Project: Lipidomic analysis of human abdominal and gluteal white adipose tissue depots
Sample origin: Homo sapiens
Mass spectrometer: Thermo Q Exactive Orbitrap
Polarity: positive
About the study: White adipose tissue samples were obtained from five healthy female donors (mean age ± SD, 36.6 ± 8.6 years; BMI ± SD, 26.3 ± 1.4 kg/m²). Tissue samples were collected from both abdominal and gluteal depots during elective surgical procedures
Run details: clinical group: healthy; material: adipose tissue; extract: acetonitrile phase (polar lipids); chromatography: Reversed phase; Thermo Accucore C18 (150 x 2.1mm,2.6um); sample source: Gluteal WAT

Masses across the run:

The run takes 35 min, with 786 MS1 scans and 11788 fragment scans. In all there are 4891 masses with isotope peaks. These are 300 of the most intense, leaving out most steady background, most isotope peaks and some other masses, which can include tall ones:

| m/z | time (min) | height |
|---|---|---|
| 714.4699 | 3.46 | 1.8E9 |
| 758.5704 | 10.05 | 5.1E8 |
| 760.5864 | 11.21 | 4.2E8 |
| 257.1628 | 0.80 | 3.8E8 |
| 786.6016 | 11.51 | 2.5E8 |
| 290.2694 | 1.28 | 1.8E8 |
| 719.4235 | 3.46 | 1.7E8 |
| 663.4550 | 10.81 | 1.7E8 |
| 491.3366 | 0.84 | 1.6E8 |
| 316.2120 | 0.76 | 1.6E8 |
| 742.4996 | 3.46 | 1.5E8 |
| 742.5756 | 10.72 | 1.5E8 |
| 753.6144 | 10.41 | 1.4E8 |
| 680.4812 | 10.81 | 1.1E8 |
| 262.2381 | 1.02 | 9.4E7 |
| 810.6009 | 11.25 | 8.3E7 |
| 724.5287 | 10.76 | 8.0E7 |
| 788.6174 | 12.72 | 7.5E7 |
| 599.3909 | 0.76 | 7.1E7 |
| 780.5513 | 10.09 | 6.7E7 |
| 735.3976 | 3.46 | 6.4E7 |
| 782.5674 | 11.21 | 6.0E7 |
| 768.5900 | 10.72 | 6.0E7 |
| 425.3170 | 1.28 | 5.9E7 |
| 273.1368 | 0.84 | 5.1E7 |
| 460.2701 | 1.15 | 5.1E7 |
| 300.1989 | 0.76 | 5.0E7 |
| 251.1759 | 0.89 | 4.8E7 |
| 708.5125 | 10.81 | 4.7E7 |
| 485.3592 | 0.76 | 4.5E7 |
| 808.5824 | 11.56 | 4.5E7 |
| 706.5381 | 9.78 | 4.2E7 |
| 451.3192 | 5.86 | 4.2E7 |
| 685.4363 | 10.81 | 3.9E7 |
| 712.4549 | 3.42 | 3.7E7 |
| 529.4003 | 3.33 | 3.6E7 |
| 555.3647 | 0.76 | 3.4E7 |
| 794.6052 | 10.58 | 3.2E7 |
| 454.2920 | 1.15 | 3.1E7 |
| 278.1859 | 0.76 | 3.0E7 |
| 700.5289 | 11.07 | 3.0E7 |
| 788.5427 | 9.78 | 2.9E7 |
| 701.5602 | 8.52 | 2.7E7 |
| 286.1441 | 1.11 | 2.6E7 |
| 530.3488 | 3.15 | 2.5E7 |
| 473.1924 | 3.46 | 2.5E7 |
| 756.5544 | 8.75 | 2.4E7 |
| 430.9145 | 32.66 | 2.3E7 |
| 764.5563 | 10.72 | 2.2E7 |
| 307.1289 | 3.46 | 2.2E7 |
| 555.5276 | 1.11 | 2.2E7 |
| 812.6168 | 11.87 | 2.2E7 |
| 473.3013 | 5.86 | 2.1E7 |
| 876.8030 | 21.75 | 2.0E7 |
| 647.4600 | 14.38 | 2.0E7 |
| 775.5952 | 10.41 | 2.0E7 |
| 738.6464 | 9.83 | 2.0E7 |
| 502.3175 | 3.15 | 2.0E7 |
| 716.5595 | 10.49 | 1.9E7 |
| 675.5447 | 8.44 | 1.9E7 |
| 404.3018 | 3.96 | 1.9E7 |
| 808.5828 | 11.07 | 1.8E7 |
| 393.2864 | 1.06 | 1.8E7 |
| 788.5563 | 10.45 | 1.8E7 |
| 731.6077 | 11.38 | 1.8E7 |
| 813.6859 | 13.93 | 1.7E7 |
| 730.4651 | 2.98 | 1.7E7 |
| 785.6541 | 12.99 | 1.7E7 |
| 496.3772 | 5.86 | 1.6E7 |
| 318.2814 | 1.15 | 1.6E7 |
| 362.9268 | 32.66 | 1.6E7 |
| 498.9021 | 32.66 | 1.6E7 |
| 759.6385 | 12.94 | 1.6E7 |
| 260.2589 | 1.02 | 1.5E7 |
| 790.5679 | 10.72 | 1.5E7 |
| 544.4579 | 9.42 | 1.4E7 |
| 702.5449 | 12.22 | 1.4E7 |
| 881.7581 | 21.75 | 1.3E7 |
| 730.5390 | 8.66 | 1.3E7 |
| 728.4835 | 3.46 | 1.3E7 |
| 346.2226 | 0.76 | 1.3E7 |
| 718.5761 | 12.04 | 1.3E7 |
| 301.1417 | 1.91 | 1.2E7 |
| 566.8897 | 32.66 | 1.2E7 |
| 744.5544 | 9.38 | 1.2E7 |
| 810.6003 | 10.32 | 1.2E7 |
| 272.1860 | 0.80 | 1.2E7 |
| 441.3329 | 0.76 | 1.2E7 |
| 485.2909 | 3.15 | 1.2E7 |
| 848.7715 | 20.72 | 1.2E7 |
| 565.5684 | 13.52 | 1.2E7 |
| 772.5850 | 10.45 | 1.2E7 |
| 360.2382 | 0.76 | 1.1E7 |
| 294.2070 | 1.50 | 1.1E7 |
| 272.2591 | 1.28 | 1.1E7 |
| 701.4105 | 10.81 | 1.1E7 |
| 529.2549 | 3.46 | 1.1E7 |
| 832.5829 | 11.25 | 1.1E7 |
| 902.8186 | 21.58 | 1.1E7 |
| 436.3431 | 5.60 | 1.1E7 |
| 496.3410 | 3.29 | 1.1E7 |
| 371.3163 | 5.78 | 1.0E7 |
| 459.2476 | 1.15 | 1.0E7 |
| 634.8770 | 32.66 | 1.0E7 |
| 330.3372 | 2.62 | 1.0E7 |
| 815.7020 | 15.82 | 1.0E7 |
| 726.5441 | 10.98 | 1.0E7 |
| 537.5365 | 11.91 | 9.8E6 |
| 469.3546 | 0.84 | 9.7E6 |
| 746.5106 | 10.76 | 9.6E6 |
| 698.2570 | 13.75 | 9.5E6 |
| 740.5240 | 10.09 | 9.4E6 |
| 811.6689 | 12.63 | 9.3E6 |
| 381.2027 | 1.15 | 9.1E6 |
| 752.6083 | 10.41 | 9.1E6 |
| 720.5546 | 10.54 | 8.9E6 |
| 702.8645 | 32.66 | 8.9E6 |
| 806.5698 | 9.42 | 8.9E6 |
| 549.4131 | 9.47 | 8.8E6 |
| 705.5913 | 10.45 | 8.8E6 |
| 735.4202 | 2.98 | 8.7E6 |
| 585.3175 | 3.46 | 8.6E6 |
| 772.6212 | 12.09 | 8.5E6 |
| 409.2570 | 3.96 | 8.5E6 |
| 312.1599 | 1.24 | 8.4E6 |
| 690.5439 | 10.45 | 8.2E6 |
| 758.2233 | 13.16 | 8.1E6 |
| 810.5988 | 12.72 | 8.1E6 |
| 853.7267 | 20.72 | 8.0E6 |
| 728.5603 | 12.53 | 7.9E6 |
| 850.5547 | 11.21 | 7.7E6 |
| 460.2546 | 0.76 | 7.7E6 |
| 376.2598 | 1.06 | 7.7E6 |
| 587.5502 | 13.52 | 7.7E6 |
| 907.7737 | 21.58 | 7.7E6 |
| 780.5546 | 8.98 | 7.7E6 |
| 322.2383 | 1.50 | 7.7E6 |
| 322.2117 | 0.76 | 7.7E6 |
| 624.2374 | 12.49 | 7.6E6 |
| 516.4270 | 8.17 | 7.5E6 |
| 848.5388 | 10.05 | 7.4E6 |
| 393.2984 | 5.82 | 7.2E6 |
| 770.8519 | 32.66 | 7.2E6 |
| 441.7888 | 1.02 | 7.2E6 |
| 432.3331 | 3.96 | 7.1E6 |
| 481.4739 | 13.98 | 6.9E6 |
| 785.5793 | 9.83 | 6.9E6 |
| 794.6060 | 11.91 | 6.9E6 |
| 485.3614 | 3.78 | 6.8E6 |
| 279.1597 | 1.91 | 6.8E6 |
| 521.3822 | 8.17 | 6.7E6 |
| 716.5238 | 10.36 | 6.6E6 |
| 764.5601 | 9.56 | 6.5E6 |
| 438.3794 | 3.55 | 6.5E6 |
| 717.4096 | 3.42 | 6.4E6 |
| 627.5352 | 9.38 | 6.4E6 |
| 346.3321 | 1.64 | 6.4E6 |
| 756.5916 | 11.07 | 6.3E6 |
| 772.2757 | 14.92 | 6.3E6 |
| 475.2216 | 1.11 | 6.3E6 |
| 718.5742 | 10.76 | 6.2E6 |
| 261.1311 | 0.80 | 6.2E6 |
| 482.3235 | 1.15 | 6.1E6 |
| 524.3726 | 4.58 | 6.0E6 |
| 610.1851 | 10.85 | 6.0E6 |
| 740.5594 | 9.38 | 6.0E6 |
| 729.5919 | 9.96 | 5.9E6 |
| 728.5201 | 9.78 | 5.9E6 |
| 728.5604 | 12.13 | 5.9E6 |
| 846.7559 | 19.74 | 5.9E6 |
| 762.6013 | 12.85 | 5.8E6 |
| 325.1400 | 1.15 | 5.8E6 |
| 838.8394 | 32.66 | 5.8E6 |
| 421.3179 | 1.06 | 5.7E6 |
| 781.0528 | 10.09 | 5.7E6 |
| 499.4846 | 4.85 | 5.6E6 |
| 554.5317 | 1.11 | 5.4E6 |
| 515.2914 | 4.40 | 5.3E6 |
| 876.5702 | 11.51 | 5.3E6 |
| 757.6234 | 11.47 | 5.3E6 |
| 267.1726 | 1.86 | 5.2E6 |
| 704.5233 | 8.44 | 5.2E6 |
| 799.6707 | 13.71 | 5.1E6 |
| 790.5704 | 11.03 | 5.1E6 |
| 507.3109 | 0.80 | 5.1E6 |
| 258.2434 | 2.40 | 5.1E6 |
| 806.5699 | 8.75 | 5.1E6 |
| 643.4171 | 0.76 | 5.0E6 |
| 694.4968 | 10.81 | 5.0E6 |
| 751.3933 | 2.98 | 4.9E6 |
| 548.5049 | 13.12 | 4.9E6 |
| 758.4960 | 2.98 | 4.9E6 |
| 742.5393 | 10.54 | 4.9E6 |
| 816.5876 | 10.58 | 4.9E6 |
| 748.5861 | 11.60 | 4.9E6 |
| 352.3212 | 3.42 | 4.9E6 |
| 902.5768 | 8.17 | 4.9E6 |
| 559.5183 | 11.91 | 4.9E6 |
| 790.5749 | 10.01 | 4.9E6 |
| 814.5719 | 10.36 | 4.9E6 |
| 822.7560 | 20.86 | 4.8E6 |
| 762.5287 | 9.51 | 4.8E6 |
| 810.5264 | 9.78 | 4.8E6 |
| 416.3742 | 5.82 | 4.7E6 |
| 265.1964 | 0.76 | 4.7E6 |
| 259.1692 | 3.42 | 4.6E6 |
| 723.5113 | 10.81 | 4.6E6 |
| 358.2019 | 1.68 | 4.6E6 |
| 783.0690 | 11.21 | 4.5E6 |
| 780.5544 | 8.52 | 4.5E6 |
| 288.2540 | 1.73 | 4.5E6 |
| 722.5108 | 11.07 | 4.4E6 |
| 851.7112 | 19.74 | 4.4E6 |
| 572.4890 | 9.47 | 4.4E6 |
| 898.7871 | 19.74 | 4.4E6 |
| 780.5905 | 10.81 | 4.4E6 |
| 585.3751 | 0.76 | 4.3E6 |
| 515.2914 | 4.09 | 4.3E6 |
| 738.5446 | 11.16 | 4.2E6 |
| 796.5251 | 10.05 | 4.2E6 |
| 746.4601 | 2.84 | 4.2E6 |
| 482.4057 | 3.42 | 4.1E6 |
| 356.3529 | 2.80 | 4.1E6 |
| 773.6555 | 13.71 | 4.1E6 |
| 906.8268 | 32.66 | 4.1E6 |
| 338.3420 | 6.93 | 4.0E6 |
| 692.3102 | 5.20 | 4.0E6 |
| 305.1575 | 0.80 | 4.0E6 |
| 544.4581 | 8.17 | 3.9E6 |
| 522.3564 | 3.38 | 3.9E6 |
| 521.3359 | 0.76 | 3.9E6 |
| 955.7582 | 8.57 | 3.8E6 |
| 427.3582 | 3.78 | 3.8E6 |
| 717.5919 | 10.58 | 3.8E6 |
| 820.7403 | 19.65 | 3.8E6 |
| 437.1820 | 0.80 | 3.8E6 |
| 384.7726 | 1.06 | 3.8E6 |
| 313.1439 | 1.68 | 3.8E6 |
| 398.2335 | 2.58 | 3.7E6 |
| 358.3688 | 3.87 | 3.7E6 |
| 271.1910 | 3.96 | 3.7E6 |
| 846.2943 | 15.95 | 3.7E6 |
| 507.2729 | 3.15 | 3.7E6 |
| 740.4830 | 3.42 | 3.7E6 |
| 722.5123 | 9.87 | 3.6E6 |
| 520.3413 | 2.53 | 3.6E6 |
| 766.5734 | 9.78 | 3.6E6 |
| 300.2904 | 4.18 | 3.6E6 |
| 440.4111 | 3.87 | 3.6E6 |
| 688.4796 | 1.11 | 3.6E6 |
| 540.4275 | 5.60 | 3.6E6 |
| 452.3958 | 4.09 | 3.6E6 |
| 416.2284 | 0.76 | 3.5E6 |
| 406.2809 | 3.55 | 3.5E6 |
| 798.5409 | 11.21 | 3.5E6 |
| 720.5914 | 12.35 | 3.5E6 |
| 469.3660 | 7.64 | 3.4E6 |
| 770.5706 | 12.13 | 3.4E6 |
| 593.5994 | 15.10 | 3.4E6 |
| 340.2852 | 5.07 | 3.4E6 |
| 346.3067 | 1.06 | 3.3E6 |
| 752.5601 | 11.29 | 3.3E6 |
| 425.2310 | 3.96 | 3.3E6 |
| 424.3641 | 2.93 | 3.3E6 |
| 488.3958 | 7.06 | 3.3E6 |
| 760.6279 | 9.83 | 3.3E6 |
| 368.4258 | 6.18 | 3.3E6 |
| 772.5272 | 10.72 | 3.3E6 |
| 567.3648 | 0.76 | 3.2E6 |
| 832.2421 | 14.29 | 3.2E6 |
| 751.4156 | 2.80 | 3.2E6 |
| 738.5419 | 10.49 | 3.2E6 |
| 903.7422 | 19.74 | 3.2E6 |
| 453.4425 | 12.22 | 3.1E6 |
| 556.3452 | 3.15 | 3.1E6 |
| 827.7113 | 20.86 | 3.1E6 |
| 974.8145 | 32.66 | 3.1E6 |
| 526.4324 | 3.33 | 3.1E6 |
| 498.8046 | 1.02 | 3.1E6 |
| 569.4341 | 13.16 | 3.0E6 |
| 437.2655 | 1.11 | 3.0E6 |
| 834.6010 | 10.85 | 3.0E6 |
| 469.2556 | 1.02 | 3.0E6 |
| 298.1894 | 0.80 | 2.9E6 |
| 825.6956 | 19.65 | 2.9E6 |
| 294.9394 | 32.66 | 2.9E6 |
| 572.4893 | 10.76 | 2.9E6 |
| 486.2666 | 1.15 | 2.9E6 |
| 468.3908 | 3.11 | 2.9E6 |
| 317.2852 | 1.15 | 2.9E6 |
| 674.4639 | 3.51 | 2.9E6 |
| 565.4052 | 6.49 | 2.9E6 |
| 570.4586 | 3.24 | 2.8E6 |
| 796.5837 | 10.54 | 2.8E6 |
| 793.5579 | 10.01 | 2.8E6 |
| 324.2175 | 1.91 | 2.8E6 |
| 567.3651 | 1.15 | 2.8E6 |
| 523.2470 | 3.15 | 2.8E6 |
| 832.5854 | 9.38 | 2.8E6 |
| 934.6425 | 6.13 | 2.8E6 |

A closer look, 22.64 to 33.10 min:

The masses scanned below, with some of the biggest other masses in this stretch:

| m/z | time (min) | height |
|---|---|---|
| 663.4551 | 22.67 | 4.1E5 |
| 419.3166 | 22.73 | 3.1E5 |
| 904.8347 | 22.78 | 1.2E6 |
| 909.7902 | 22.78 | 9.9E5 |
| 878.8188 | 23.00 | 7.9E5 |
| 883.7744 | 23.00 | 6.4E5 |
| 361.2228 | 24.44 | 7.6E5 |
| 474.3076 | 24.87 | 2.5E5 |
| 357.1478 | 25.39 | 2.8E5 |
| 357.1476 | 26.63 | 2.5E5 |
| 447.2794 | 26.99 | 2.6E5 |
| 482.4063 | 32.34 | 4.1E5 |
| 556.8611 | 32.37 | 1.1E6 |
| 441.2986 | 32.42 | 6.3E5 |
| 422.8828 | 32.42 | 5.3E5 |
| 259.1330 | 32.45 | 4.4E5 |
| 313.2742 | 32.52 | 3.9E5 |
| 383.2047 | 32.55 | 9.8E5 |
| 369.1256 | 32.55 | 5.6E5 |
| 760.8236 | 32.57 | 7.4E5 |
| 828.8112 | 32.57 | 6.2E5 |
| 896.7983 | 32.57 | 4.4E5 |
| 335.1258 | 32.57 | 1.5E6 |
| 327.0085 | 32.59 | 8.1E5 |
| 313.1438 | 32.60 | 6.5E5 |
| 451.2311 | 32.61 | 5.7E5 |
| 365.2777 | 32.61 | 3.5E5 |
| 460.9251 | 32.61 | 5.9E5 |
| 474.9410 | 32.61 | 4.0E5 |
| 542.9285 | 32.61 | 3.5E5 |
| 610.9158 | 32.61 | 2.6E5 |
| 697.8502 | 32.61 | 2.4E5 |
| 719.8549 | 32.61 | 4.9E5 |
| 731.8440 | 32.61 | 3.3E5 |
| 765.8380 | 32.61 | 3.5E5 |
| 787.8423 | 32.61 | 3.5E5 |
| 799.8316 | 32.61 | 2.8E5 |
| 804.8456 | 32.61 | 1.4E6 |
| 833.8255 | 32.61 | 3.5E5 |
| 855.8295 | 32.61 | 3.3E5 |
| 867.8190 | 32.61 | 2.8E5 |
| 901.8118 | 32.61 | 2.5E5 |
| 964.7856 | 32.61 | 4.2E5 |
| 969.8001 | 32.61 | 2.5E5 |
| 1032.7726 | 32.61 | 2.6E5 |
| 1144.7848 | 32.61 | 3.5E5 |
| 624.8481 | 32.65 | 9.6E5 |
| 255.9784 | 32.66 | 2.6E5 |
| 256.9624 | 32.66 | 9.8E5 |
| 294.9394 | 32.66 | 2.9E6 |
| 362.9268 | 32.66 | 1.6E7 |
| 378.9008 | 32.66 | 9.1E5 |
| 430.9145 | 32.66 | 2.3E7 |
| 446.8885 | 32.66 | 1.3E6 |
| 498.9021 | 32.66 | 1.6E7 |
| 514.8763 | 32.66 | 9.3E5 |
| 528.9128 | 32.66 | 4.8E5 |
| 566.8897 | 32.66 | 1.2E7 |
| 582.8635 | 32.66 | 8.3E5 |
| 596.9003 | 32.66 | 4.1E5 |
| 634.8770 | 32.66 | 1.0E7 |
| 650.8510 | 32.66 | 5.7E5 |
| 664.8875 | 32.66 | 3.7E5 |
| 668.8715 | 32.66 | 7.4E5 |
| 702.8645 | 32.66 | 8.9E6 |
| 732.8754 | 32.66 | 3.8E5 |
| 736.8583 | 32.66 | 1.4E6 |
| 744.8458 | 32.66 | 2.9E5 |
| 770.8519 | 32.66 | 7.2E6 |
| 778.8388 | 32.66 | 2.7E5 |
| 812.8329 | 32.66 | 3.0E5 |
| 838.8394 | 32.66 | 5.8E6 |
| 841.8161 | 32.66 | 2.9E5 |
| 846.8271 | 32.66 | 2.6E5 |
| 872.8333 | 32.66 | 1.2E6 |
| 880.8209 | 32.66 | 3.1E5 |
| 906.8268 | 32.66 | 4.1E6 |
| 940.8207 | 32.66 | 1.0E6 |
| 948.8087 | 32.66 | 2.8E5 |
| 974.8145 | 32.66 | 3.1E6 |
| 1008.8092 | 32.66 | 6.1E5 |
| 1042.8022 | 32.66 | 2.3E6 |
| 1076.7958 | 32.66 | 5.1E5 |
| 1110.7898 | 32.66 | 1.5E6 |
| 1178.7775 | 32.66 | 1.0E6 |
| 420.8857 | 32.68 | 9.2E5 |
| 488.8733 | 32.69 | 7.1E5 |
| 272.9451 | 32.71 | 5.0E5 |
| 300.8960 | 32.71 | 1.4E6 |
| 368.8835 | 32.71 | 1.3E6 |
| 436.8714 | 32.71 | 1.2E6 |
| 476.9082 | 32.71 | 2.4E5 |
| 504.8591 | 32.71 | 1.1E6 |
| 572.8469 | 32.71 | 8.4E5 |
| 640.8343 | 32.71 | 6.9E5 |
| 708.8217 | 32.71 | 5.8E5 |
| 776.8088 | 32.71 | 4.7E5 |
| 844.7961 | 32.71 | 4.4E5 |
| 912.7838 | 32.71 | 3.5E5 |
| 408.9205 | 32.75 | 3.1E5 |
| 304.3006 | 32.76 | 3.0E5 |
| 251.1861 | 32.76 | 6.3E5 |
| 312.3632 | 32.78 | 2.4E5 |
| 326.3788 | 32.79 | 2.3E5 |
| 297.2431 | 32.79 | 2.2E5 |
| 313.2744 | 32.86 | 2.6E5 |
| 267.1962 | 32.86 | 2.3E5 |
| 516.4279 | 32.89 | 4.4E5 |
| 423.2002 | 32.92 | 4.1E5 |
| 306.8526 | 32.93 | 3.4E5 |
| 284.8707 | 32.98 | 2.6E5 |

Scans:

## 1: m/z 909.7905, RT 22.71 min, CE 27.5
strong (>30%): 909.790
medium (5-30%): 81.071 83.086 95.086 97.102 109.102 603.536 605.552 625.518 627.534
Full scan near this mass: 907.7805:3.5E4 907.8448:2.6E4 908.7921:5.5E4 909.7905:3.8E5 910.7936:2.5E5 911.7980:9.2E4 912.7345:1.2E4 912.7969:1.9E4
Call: Tentative composition C57H106NaO6+.
Fragment ions: 909.790 = C57H106NaO6+ (precursor); 627.534 = C39H72NaO4+; 625.518 = C39H70NaO4+; 109.102 = C8H13+; 97.102 = C7H13+; 95.086 = C7H11+; 83.086 = C6H11+; 81.071 = C6H9+

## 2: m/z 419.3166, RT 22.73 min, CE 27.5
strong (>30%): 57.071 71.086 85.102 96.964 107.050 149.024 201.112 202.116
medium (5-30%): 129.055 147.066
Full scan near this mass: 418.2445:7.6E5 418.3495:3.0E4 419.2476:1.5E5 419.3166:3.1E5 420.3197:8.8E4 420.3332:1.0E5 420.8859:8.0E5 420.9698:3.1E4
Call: C26H43O4+; most likely C26H42O4 as [M+H]+. No structure assigned. Estimated probability 0.95.
Fragment ions: 201.112 = C10H17O4+; 149.024 = C8H5O3+; 147.066 = C6H11O4+; 129.055 = C6H9O3+; 107.050 = C7H7O+; 85.102 = C6H13+; 71.086 = C5H11+; 57.071 = C4H9+
Ranked candidates for C26H42O4 [M+H]+: 0.21 Diisononyl phthalate, CC(C)CCCCCCOC(=O)c1ccccc1C(=O)OCCCCCCC(C)C; 0.07 Bis(3,5,5-trimethylhexyl) phthalate, CC(CCOC(=O)c1ccccc1C(=O)OCCC(C)CC(C)(C)C)CC(C)(C)C; 0.05 Dinonyl phthalate, CCCCCCCCCOC(=O)c1ccccc1C(=O)OCCCCCCCCC; 0.03 bis(4,6-dimethylheptyl) benzene-1,2-dicarboxylate, CC(C)CC(C)CCCOC(=O)c1ccccc1C(=O)OCCCC(C)CC(C)C; 0.64 other

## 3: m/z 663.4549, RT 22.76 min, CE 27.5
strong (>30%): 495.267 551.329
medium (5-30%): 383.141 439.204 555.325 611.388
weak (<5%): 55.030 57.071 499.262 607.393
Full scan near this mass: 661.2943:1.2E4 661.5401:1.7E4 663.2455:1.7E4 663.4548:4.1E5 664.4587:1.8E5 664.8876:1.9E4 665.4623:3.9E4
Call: Level 2: Tris(2,4-di-tert-butylphenyl)phosphate | C42H63O4P | [M+H]+ | CC(C)(C)c1ccc(OP(=O)(Oc2ccc(C(C)(C)C)cc2C(C)(C)C)Oc2ccc(C(C)(C)C)cc2C(C)(C)C)c(C(C)(C)C)c1.
Fragment ions: 607.393 = C38H56O4P+ loss of C4H8; 551.329 = C34H48O4P+ loss of C8H16; 495.267 = C30H40O4P+ loss of C12H24; 439.204 = C26H32O4P+; 383.141 = C22H24O4P+

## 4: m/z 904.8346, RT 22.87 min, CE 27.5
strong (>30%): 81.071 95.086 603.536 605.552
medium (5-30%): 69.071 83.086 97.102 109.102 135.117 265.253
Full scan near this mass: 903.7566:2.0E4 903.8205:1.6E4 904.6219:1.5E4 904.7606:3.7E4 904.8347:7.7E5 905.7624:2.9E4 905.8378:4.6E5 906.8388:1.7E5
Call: Level 3: TG 54:2 | C57H106O6 | [M+NH4]+.
Fragment ions: 605.552 = C39H73O4+; 603.536 = C39H71O4+; 265.253 = C18H33O+; 135.117 = C10H15+; 109.102 = C8H13+; 97.102 = C7H13+; 95.086 = C7H11+; 83.086 = C6H11+; 81.071 = C6H9+; 69.071 = C5H9+

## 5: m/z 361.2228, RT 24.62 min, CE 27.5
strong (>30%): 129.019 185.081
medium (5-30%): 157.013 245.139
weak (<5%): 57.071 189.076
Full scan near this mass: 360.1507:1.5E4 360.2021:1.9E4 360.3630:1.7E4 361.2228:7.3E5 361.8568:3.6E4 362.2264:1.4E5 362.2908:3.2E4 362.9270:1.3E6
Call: Likely Tributyl citrate, CCCCOC(=O)CC(O)(CC(=O)OCCCC)C(=O)OCCCC (C18H32O7, [M+H]+). Estimated probability 0.83. Likely class: Carboxylic acids and derivatives.
Fragment ions: 245.139 = C12H21O5+ from *C(O)(CC(=O)OCCCC)C(=O)OCCCC; 185.081 = C9H13O4+ loss of C9H20O3; 157.013 = C6H5O5+; 129.019 = C5H5O4+
Ranked candidates for C18H32O7 [M+H]+: 0.83 Tributyl citrate, CCCCOC(=O)CC(O)(CC(=O)OCCCC)C(=O)OCCCC; 0.05 tris(2-methylpropyl) 2-hydroxypropane-1,2,3-tricarboxylate, CC(C)COC(=O)CC(O)(CC(=O)OCC(C)C)C(=O)OCC(C)C; 0.12 other

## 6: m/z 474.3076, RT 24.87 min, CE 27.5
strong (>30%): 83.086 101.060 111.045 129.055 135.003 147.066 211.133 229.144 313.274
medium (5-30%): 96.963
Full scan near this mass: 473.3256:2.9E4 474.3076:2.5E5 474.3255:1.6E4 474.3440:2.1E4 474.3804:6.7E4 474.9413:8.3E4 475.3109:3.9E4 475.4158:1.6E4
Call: Tentative composition C24H44NO8+. Estimated probability 0.75.
Fragment ions: 313.274 = C19H37O3+ loss of C5H7NO5; 229.144 = C12H21O4+; 211.133 = C12H19O3+; 147.066 = C6H11O4+; 129.055 = C6H9O3+; 111.045 = C6H7O2+; 101.060 = C5H9O2+; 83.086 = C6H11+

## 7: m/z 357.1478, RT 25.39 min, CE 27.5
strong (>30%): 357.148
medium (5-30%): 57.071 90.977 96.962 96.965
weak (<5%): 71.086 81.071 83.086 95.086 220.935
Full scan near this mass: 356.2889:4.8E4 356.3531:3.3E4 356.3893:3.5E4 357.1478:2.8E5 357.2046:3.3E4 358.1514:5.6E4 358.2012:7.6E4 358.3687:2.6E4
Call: Fragments with one fitting formula: 95.086 C7H11+, 83.086 C6H11+, 81.071 C6H9+, 71.086 C5H11+. Formula: undetermined. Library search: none.

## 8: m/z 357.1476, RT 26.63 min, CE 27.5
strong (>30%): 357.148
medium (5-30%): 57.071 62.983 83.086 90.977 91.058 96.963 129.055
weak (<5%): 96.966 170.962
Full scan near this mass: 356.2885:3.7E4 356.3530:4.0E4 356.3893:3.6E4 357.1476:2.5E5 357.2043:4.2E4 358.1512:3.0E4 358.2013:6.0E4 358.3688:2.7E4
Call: Fragments with one fitting formula: 129.055 C6H9O3+, 83.086 C6H11+. Formula: undetermined. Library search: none.

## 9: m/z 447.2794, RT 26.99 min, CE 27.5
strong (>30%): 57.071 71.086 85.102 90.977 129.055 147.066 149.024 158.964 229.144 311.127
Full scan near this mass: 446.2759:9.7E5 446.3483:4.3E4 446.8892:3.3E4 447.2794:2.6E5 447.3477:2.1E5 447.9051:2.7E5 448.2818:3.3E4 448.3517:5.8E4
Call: C22H40NO8+; most likely C22H36O8 as [M+NH4]+. No structure assigned. The selected precursor is its M+1 isotope peak. Estimated probability 0.86.

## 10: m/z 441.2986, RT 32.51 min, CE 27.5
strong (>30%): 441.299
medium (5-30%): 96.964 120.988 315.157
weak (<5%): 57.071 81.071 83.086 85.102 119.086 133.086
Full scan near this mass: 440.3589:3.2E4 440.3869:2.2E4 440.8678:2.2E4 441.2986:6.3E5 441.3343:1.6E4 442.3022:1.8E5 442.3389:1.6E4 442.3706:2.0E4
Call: Tentatively Diisononyl phthalate, CC(C)CCCCCCOC(=O)c1ccccc1C(=O)OCCCCCCC(C)C or a related isomer (C26H42O4, [M+Na]+). Estimated probability 0.63.
Fragment ions: 441.299 = C26H42NaO4+ (precursor); 315.157 = C17H24NaO4+ loss of C9H18; 119.086 = C9H11+; 85.102 = C6H13+; 83.086 = C6H11+; 81.071 = C6H9+; 57.071 = C4H9+

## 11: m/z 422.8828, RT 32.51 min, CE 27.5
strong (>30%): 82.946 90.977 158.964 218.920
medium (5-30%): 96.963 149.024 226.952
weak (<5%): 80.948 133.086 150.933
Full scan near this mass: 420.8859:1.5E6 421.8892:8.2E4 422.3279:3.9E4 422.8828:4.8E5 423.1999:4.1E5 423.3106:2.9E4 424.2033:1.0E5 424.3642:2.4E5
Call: Likely inorganic or metal-containing ion. Estimated probability 0.80.

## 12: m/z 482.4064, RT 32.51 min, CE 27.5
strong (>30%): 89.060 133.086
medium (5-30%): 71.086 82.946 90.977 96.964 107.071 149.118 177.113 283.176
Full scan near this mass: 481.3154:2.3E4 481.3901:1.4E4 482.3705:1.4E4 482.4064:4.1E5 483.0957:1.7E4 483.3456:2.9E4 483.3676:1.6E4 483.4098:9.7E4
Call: C25H56NO7+; most likely C25H52O7 as [M+NH4]+. No structure assigned. Estimated probability 0.87. Likely class: Organooxygen compounds.
Fragment ions: 283.176 = C12H27O7+ loss of C13H29N; 149.118 = C7H17O3+; 107.071 = C4H11O3+; 71.086 = C5H11+
Ranked candidates for C25H52O7 [M+NH4]+: 0.24 CCCCCCCCCCCCCOCCOCCOCCOCCOCCOCCO; 0.08 CCCCCCCCCCCC(C)OCCOCCOCCOCCOCCOCCO (in silico); 0.68 other

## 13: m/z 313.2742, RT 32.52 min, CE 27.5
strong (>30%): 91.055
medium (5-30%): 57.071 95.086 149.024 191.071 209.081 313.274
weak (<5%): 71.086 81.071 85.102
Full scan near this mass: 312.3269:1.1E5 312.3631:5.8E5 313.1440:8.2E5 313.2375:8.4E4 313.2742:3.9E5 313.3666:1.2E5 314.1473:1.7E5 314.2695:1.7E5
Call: Tentatively the lipid MG 16:0 (C19H38O4, [M+H-H2O]+). Estimated probability 0.56. The spectrum may be mixed.
Fragment ions: 313.274 = C19H37O3+ (precursor); 95.086 = C7H11+; 91.055 = C7H7+; 81.071 = C6H9+; 71.086 = C5H11+; 57.071 = C4H9+

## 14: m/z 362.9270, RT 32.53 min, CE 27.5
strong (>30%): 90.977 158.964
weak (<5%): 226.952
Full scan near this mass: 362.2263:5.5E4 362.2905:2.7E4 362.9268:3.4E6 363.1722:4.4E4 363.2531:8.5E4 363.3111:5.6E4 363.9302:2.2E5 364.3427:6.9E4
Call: Likely salt cluster ion. Estimated probability 0.94.

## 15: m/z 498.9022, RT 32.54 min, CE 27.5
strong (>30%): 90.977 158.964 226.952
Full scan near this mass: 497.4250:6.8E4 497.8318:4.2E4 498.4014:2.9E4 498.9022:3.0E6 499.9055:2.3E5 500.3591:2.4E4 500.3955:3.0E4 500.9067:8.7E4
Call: Likely salt cluster ion. Estimated probability 0.96.

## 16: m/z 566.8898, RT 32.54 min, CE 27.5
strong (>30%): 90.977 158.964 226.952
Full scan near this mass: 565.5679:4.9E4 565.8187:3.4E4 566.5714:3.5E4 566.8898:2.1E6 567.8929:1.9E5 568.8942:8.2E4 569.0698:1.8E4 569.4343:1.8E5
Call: Likely salt cluster ion. Estimated probability 0.80.

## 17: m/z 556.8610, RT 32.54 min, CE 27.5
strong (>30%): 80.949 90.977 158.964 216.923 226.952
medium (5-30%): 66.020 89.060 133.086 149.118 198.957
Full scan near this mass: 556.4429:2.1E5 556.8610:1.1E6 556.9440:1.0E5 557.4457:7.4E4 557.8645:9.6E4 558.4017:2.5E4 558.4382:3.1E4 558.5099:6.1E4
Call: Likely inorganic or metal-containing ion. Estimated probability 0.80.

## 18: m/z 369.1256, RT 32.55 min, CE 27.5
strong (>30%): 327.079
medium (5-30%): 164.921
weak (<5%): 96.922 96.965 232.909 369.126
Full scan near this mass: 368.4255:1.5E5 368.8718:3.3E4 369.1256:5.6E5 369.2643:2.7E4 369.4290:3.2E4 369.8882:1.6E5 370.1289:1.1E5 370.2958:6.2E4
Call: Tentatively 2-Isopropylphenyl diphenyl phosphate, CC(C)c1ccccc1OP(=O)(Oc1ccccc1)Oc1ccccc1 (C21H21O4P, [M+H]+). Estimated probability 0.56. Likely class: Organic phosphoric acids and derivatives.
Fragment ions: 369.126 = C21H22O4P+ (precursor); 327.079 = C18H16O4P+ loss of C3H6
Ranked candidates for C21H21O4P [M+H]+: 0.56 2-Isopropylphenyl diphenyl phosphate, CC(C)c1ccccc1OP(=O)(Oc1ccccc1)Oc1ccccc1; 0.16 diphenyl (4-propan-2-ylphenyl) phosphate, CC(C)c1ccc(OP(=O)(Oc2ccccc2)Oc2ccccc2)cc1; 0.28 other

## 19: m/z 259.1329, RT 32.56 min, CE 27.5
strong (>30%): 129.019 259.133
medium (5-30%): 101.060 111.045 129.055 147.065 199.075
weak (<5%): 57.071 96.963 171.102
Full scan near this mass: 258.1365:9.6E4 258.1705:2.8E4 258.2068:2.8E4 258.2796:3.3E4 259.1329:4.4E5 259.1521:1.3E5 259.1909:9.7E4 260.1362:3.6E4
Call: Likely magnesium adduct ion: MgC10H23N2O2S+. Estimated probability 0.69.

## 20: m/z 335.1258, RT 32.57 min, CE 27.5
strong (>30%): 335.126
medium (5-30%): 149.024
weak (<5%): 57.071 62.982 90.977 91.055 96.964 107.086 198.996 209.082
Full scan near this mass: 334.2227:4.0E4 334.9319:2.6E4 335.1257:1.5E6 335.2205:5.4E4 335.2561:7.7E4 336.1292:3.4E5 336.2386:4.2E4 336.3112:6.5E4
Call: Tentatively Benzyl butyl phthalate, CCCCOC(=O)c1ccccc1C(=O)OCc1ccccc1 or a related isomer (C19H20O4, [M+Na]+). Estimated probability 0.67.
Fragment ions: 335.126 = C19H20NaO4+ (precursor); 209.082 = C11H13O4+ loss of C8H7Na; 149.024 = C8H5O3+ loss of C11H15NaO; 107.086 = C8H11+; 91.055 = C7H7+; 57.071 = C4H9+

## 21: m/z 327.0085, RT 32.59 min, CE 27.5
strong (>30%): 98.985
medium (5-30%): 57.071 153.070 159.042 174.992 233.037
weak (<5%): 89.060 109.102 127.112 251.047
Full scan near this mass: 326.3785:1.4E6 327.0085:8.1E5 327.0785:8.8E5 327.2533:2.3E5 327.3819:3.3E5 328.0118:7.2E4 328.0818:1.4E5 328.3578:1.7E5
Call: Tentative composition C9H19Cl3O4P+. The spectrum may be mixed.

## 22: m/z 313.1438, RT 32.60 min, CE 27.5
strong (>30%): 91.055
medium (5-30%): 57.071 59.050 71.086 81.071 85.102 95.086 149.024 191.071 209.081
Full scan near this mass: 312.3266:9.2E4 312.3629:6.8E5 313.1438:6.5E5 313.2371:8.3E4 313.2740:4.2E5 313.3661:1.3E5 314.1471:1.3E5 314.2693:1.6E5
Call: [M+H]+ of C19H20O4; probably Benzyl butyl phthalate, CCCCOC(=O)c1ccccc1C(=O)OCc1ccccc1 or a near isomer. Estimated probability 0.88. The spectrum may be mixed.
Fragment ions: 209.081 = C11H13O4+ loss of C8H8; 191.071 = C11H11O3+ loss of C8H10O; 149.024 = C8H5O3+ loss of C11H16O; 95.086 = C7H11+; 91.055 = C7H7+; 85.102 = C6H13+; 81.071 = C6H9+; 71.086 = C5H11+; 59.050 = C3H7O+; 57.071 = C4H9+

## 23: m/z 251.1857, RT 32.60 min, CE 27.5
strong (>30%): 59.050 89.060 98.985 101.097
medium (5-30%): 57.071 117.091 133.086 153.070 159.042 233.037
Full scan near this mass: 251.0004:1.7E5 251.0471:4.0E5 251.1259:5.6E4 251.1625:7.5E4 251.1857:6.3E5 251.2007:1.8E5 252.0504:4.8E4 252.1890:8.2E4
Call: C12H27O5+; most likely C12H26O5 as [M+H]+. No structure assigned. Estimated probability 0.96. The spectrum may be mixed.
Fragment ions: 133.086 = C6H13O3+ loss of C6H14O2; 117.091 = C6H13O2+ loss of C6H14O3; 101.097 = C6H13O+ loss of C6H14O4; 89.060 = C4H9O2+ loss of C8H18O3; 59.050 = C3H7O+ loss of C9H20O4; 57.071 = C4H9+ loss of C8H18O5

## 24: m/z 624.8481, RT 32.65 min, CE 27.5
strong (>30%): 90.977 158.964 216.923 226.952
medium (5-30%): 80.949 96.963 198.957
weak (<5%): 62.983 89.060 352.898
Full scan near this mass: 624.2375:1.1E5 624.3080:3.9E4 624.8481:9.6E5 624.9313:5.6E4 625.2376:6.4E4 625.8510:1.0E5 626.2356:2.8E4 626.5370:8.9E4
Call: Likely inorganic or metal-containing ion. Estimated probability 0.80.

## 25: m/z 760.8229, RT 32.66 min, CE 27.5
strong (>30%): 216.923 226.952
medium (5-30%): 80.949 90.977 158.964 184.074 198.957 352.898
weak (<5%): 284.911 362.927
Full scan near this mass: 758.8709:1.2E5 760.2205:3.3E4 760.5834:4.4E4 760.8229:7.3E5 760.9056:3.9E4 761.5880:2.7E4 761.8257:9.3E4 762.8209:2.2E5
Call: Likely salt cluster ion: C10H10O20ClNa12+. Estimated probability 0.74.

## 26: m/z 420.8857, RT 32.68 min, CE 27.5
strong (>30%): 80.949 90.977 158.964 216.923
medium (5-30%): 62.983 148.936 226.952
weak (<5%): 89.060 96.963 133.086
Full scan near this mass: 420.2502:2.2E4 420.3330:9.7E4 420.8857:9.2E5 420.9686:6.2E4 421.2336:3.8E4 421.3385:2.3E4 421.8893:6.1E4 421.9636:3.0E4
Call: Likely inorganic or metal-containing ion. Estimated probability 0.80.

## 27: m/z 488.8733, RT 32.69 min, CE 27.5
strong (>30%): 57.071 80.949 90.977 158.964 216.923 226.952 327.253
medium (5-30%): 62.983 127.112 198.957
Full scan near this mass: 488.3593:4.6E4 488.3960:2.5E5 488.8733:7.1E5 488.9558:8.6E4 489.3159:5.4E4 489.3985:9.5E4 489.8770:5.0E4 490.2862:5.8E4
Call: Likely inorganic or metal-containing ion. Estimated probability 0.80.

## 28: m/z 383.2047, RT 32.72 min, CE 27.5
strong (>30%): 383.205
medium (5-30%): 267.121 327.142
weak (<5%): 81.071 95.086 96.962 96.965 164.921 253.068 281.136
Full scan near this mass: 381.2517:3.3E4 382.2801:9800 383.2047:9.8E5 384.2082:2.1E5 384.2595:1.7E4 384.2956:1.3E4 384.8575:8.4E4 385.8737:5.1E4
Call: Likely Tributyl citrate, CCCCOC(=O)CC(O)(CC(=O)OCCCC)C(=O)OCCCC (C18H32O7, [M+Na]+). Estimated probability 0.86. Likely class: Carboxylic acids and derivatives.
Fragment ions: 383.205 = C18H32NaO7+ (precursor); 327.142 = C14H24NaO7+ loss of C4H8; 281.136 = C13H22NaO5+ loss of C5H10O2; 267.121 = C12H20NaO5+ loss of C6H12O2; 253.068 = C10H14NaO6+ loss of C8H18O; 95.086 = C7H11+; 81.071 = C6H9+
Ranked candidates for C18H32O7 [M+Na]+: 0.86 Tributyl citrate, CCCCOC(=O)CC(O)(CC(=O)OCCCC)C(=O)OCCCC; 0.06 tris(2-methylpropyl) 2-hydroxypropane-1,2,3-tricarboxylate, CC(C)COC(=O)CC(O)(CC(=O)OCC(C)C)C(=O)OCC(C)C; 0.08 other

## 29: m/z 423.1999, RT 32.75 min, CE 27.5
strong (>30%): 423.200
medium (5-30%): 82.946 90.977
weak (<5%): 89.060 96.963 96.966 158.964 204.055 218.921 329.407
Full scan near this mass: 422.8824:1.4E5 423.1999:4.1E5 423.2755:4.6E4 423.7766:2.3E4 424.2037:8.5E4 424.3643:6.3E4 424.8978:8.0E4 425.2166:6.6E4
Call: The ion is C20H32NaO8+. This ion alone may not settle the call.

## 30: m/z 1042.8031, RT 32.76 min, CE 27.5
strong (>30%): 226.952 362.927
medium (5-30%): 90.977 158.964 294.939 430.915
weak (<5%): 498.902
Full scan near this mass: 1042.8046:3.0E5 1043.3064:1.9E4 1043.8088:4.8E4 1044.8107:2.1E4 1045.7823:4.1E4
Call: Likely salt cluster ion. Estimated probability 0.90.

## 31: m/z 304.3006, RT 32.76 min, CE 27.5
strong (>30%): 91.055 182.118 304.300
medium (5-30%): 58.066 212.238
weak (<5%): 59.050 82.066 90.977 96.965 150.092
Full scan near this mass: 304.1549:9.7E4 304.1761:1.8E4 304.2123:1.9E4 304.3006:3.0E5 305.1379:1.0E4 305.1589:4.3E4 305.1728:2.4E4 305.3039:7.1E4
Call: Tentative composition C21H38N+. This spectrum alone may not be enough to confirm it. Estimated probability 0.84.
Fragment ions: 304.300 = C21H38N+ (precursor); 212.238 = C14H30N+ loss of C7H8; 91.055 = C7H7+; 82.066 = C5H8N+; 58.066 = C3H8N+

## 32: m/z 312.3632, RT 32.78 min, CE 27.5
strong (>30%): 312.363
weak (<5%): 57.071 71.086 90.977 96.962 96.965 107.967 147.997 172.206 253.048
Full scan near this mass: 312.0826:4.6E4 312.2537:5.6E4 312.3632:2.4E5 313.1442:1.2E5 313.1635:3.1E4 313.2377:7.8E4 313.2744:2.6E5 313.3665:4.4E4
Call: The ion is C21H46N+.

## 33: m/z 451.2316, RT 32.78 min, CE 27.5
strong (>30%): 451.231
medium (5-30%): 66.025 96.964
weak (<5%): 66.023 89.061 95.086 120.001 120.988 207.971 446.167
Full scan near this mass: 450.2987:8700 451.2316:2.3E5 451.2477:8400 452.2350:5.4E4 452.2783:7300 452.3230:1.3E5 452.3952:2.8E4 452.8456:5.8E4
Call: Fragments with one fitting formula: 95.086 C7H11+, 89.061 C4H9O2+. Formula: undetermined. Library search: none.

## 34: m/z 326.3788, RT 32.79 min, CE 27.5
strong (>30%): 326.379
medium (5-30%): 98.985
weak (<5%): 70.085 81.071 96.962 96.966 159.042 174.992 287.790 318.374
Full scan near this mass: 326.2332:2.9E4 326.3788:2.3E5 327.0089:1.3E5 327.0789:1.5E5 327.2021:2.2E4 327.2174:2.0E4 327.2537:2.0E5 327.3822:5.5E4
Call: Tentative composition C22H48N+. A better scan would help confirm this.

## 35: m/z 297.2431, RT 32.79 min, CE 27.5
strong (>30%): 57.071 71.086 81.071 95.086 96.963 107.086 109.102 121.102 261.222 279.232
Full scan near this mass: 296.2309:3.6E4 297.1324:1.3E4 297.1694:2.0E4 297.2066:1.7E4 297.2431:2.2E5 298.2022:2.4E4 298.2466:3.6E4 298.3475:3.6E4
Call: The ion is C18H33O3+. Estimated probability 1.00.
Fragment ions: 279.232 = C18H31O2+ loss of H2O; 261.222 = C18H29O+ loss of 2 H2O; 121.102 = C9H13+ loss of C9H20O3; 109.102 = C8H13+ loss of C10H20O3; 107.086 = C8H11+ loss of C10H22O3; 95.086 = C7H11+; 81.071 = C6H9+; 71.086 = C5H11+; 57.071 = C4H9+

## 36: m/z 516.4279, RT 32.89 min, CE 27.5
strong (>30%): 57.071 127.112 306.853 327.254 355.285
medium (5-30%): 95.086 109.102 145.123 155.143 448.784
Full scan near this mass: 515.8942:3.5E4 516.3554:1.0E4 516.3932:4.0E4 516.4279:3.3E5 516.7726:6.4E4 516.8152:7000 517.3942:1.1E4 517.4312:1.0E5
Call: C29H58NO6+; most likely C29H54O6 as [M+NH4]+. No structure assigned. Estimated probability 0.97. Likely class: Glycerolipids.
Fragment ions: 355.285 = C21H39O4+ loss of C8H19NO2; 327.254 = C19H35O4+ loss of C10H23NO2; 155.143 = C10H19O+; 145.123 = C8H17O2+; 127.112 = C8H15O+; 109.102 = C8H13+; 95.086 = C7H11+; 57.071 = C4H9+

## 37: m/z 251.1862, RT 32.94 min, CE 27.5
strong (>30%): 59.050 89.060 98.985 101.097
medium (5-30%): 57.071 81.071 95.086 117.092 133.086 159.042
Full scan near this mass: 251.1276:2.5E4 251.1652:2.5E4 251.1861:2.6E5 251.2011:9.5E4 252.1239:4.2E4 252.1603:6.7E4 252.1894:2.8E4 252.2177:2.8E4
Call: C12H27O5+; most likely C12H26O5 as [M+H]+. No structure assigned. Estimated probability 0.98.
Fragment ions: 133.086 = C6H13O3+ loss of C6H14O2; 117.092 = C6H13O2+ loss of C6H14O3; 101.097 = C6H13O+ loss of C6H14O4; 95.086 = C7H11+; 89.060 = C4H9O2+ loss of C8H18O3; 81.071 = C6H9+; 59.050 = C3H7O+ loss of C9H20O4; 57.071 = C4H9+ loss of C8H18O5

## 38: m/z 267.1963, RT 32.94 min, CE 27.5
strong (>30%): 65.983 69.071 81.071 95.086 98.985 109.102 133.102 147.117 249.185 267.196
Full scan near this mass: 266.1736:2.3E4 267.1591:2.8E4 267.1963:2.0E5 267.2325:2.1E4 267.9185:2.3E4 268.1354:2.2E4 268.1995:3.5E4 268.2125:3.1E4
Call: The ion is C16H27O3+. Estimated probability 0.96.
Fragment ions: 267.196 = C16H27O3+ (precursor); 249.185 = C16H25O2+ loss of H2O; 147.117 = C11H15+ loss of C5H12O3; 133.102 = C10H13+ loss of C6H14O3; 109.102 = C8H13+ loss of C8H14O3; 95.086 = C7H11+ loss of C9H16O3; 81.071 = C6H9+ loss of C10H18O3; 69.071 = C5H9+ loss of C11H18O3

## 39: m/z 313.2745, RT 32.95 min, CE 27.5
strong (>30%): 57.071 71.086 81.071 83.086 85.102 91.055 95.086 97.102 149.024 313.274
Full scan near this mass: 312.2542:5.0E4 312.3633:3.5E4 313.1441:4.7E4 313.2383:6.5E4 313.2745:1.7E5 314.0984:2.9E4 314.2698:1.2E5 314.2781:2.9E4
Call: The ion is C19H37O3+. Estimated probability 1.00. Likely class: Glycerolipids. May be an in-source fragment.
Fragment ions: 313.274 = C19H37O3+ (precursor); 97.102 = C7H13+; 95.086 = C7H11+; 91.055 = C7H7+; 85.102 = C6H13+; 83.086 = C6H11+; 81.071 = C6H9+; 71.086 = C5H11+; 57.071 = C4H9+

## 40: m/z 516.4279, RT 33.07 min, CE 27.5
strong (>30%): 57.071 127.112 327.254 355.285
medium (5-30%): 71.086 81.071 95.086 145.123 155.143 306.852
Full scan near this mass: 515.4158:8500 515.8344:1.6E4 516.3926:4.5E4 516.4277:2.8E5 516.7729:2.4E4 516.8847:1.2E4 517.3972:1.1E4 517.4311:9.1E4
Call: C29H58NO6+; most likely C29H54O6 as [M+NH4]+. No structure assigned. Estimated probability 0.98. Likely class: Glycerolipids.
Fragment ions: 355.285 = C21H39O4+ loss of C8H19NO2; 327.254 = C19H35O4+ loss of C10H23NO2; 155.143 = C10H19O+; 145.123 = C8H17O2+; 127.112 = C8H15O+; 95.086 = C7H11+; 81.071 = C6H9+; 71.086 = C5H11+; 57.071 = C4H9+

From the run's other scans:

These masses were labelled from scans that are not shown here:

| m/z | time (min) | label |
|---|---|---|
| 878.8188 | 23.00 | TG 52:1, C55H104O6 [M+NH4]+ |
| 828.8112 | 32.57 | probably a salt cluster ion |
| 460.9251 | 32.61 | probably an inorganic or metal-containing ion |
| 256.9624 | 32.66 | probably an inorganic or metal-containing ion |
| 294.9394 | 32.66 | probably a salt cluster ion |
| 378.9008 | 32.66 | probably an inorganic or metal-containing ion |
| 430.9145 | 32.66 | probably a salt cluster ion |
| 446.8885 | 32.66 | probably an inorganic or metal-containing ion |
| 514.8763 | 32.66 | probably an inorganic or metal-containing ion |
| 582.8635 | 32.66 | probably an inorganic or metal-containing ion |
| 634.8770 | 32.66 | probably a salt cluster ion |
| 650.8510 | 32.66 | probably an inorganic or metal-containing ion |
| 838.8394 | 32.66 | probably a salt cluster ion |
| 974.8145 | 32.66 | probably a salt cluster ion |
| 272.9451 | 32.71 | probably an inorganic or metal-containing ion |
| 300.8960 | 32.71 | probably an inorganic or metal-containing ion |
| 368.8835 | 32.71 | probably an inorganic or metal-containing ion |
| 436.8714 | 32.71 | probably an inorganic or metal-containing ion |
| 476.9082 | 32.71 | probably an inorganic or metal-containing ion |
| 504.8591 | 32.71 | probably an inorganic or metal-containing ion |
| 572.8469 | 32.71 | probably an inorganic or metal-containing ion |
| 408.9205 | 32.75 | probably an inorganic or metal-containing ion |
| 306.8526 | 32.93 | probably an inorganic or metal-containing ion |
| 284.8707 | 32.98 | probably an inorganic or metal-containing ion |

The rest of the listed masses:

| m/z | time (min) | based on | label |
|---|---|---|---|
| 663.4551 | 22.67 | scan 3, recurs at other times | putatively Tris(2,4-di-tert-butylphenyl)phosphate, C42H63O4P [M+H]+, usually a lab contaminant (perhaps background, or a peak's tail) |
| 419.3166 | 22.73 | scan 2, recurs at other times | probably C26H42O4 [M+H]+ (perhaps background, or a peak's tail) |
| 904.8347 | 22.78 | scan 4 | TG 54:2, C57H106O6 [M+NH4]+ |
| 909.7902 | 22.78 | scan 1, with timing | probably [M+Na]+ of the molecule that gives 904.8347 (TG 54:2) |
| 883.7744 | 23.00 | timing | probably [M+Na]+ of the molecule that gives 878.8188 (TG 52:1) |
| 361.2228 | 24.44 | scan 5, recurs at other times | likely Tributyl citrate, C18H32O7 [M+H]+, usually a lab contaminant (perhaps background, or a peak's tail) |
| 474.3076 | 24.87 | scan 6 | tentatively C24H44NO8+ |
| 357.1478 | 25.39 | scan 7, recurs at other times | unassigned (perhaps background, or a peak's tail) |
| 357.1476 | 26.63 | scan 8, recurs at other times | unassigned (perhaps background, or a peak's tail) |
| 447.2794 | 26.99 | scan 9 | perhaps an isotope peak of C22H40NO8+ |
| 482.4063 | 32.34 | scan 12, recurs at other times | probably C25H52O7 [M+NH4]+ (perhaps background, or a peak's tail) |
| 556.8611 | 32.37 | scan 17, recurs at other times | probably an inorganic or metal-containing ion (perhaps background, or a peak's tail) |
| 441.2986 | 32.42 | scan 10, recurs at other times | tentatively Diisononyl phthalate or an isomer, C26H42O4 [M+Na]+, usually a lab contaminant (perhaps background, or a peak's tail) |
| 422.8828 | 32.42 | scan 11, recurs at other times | probably an inorganic or metal-containing ion (perhaps background, or a peak's tail) |
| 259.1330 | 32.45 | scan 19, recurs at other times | probably a magnesium adduct ion (perhaps background, or a peak's tail) |
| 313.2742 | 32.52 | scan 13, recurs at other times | tentatively MG 16:0, C19H38O4 [M+H-H2O]+ (the spectrum may be mixed) (perhaps background, or a peak's tail) |
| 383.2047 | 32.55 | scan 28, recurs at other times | likely Tributyl citrate, C18H32O7 [M+Na]+, usually a lab contaminant (perhaps background, or a peak's tail) |
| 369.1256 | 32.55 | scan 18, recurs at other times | tentatively 2-Isopropylphenyl diphenyl phosphate, C21H21O4P [M+H]+, usually a lab contaminant (perhaps background, or a peak's tail) |
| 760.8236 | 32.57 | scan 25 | probably a salt cluster ion |
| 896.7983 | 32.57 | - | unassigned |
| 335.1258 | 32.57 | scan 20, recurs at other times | tentatively Benzyl butyl phthalate or an isomer, C19H20O4 [M+Na]+, usually a lab contaminant (perhaps background, or a peak's tail) |
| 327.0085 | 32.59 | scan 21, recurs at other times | tentatively C9H19Cl3O4P+ (the spectrum may be mixed) (perhaps background, or a peak's tail) |
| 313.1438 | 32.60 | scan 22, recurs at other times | likely Benzyl butyl phthalate or an isomer, C19H20O4 [M+H]+ (the spectrum may be mixed), usually a lab contaminant (perhaps background, or a peak's tail) |
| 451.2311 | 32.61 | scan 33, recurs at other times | unassigned (perhaps background, or a peak's tail) |
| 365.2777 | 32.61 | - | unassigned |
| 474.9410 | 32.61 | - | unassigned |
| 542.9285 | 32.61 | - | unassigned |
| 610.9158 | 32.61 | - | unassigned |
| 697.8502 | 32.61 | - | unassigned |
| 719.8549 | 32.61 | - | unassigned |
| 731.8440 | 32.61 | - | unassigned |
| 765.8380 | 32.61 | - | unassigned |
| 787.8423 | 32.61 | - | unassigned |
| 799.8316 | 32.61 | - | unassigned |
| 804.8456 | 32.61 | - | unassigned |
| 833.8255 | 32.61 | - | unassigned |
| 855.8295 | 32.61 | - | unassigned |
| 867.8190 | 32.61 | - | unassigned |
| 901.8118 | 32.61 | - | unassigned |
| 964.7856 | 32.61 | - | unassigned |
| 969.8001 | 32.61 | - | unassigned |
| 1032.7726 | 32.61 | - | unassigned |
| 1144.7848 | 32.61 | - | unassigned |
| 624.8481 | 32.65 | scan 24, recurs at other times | probably an inorganic or metal-containing ion (perhaps background, or a peak's tail) |
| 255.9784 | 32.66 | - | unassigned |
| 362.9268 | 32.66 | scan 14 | probably a salt cluster ion |
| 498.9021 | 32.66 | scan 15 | probably a salt cluster ion |
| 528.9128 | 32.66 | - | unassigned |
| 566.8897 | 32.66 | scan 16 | probably a salt cluster ion |
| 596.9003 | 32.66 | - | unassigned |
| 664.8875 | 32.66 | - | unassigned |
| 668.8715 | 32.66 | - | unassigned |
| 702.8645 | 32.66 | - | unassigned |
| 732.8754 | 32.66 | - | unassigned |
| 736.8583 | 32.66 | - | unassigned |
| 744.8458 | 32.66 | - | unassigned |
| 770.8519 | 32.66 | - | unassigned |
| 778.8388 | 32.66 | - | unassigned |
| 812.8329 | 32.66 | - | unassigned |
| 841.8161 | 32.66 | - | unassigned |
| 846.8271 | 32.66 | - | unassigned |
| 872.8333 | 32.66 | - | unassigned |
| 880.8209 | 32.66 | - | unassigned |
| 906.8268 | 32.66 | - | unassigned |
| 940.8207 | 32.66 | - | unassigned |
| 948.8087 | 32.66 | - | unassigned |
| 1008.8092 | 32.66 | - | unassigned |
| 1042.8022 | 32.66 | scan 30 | probably a salt cluster ion |
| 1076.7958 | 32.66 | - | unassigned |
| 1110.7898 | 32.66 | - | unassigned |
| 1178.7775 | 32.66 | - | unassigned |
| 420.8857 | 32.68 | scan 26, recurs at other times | probably an inorganic or metal-containing ion (perhaps background, or a peak's tail) |
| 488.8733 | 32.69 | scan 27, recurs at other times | probably an inorganic or metal-containing ion (perhaps background, or a peak's tail) |
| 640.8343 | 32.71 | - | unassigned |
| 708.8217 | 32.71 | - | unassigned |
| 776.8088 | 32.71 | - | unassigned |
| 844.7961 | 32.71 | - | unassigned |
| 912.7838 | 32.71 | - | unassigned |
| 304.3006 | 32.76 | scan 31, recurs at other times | tentatively C21H38N+ (perhaps background, or a peak's tail) |
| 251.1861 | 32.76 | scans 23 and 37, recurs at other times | probably C12H26O5 [M+H]+ (the spectrum may be mixed) (perhaps background, or a peak's tail) |
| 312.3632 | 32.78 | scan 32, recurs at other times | probably C21H46N+ (perhaps background, or a peak's tail) |
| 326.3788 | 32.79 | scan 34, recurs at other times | tentatively C22H48N+ (perhaps background, or a peak's tail) |
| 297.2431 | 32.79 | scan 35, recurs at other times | C18H33O3+ (perhaps background, or a peak's tail) |
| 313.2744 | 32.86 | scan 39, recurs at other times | C19H37O3+ (perhaps background, or a peak's tail) |
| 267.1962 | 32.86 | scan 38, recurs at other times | C16H27O3+ (perhaps background, or a peak's tail) |
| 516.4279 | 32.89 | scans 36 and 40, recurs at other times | probably C29H54O6 [M+NH4]+ (perhaps background, or a peak's tail) |
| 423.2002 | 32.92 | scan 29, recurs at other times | probably C20H32NaO8+ (perhaps background, or a peak's tail) |

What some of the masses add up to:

- At 22.78 min, 2 masses probably come from one molecule, TG 54:2 (C57H106O6): 904.8347 [M+NH4]+ and 909.7902 [M+Na]+.
- At 23.00 min, 2 masses probably come from one molecule, TG 52:1 (C55H104O6): 878.8188 [M+NH4]+ and 883.7744 [M+Na]+.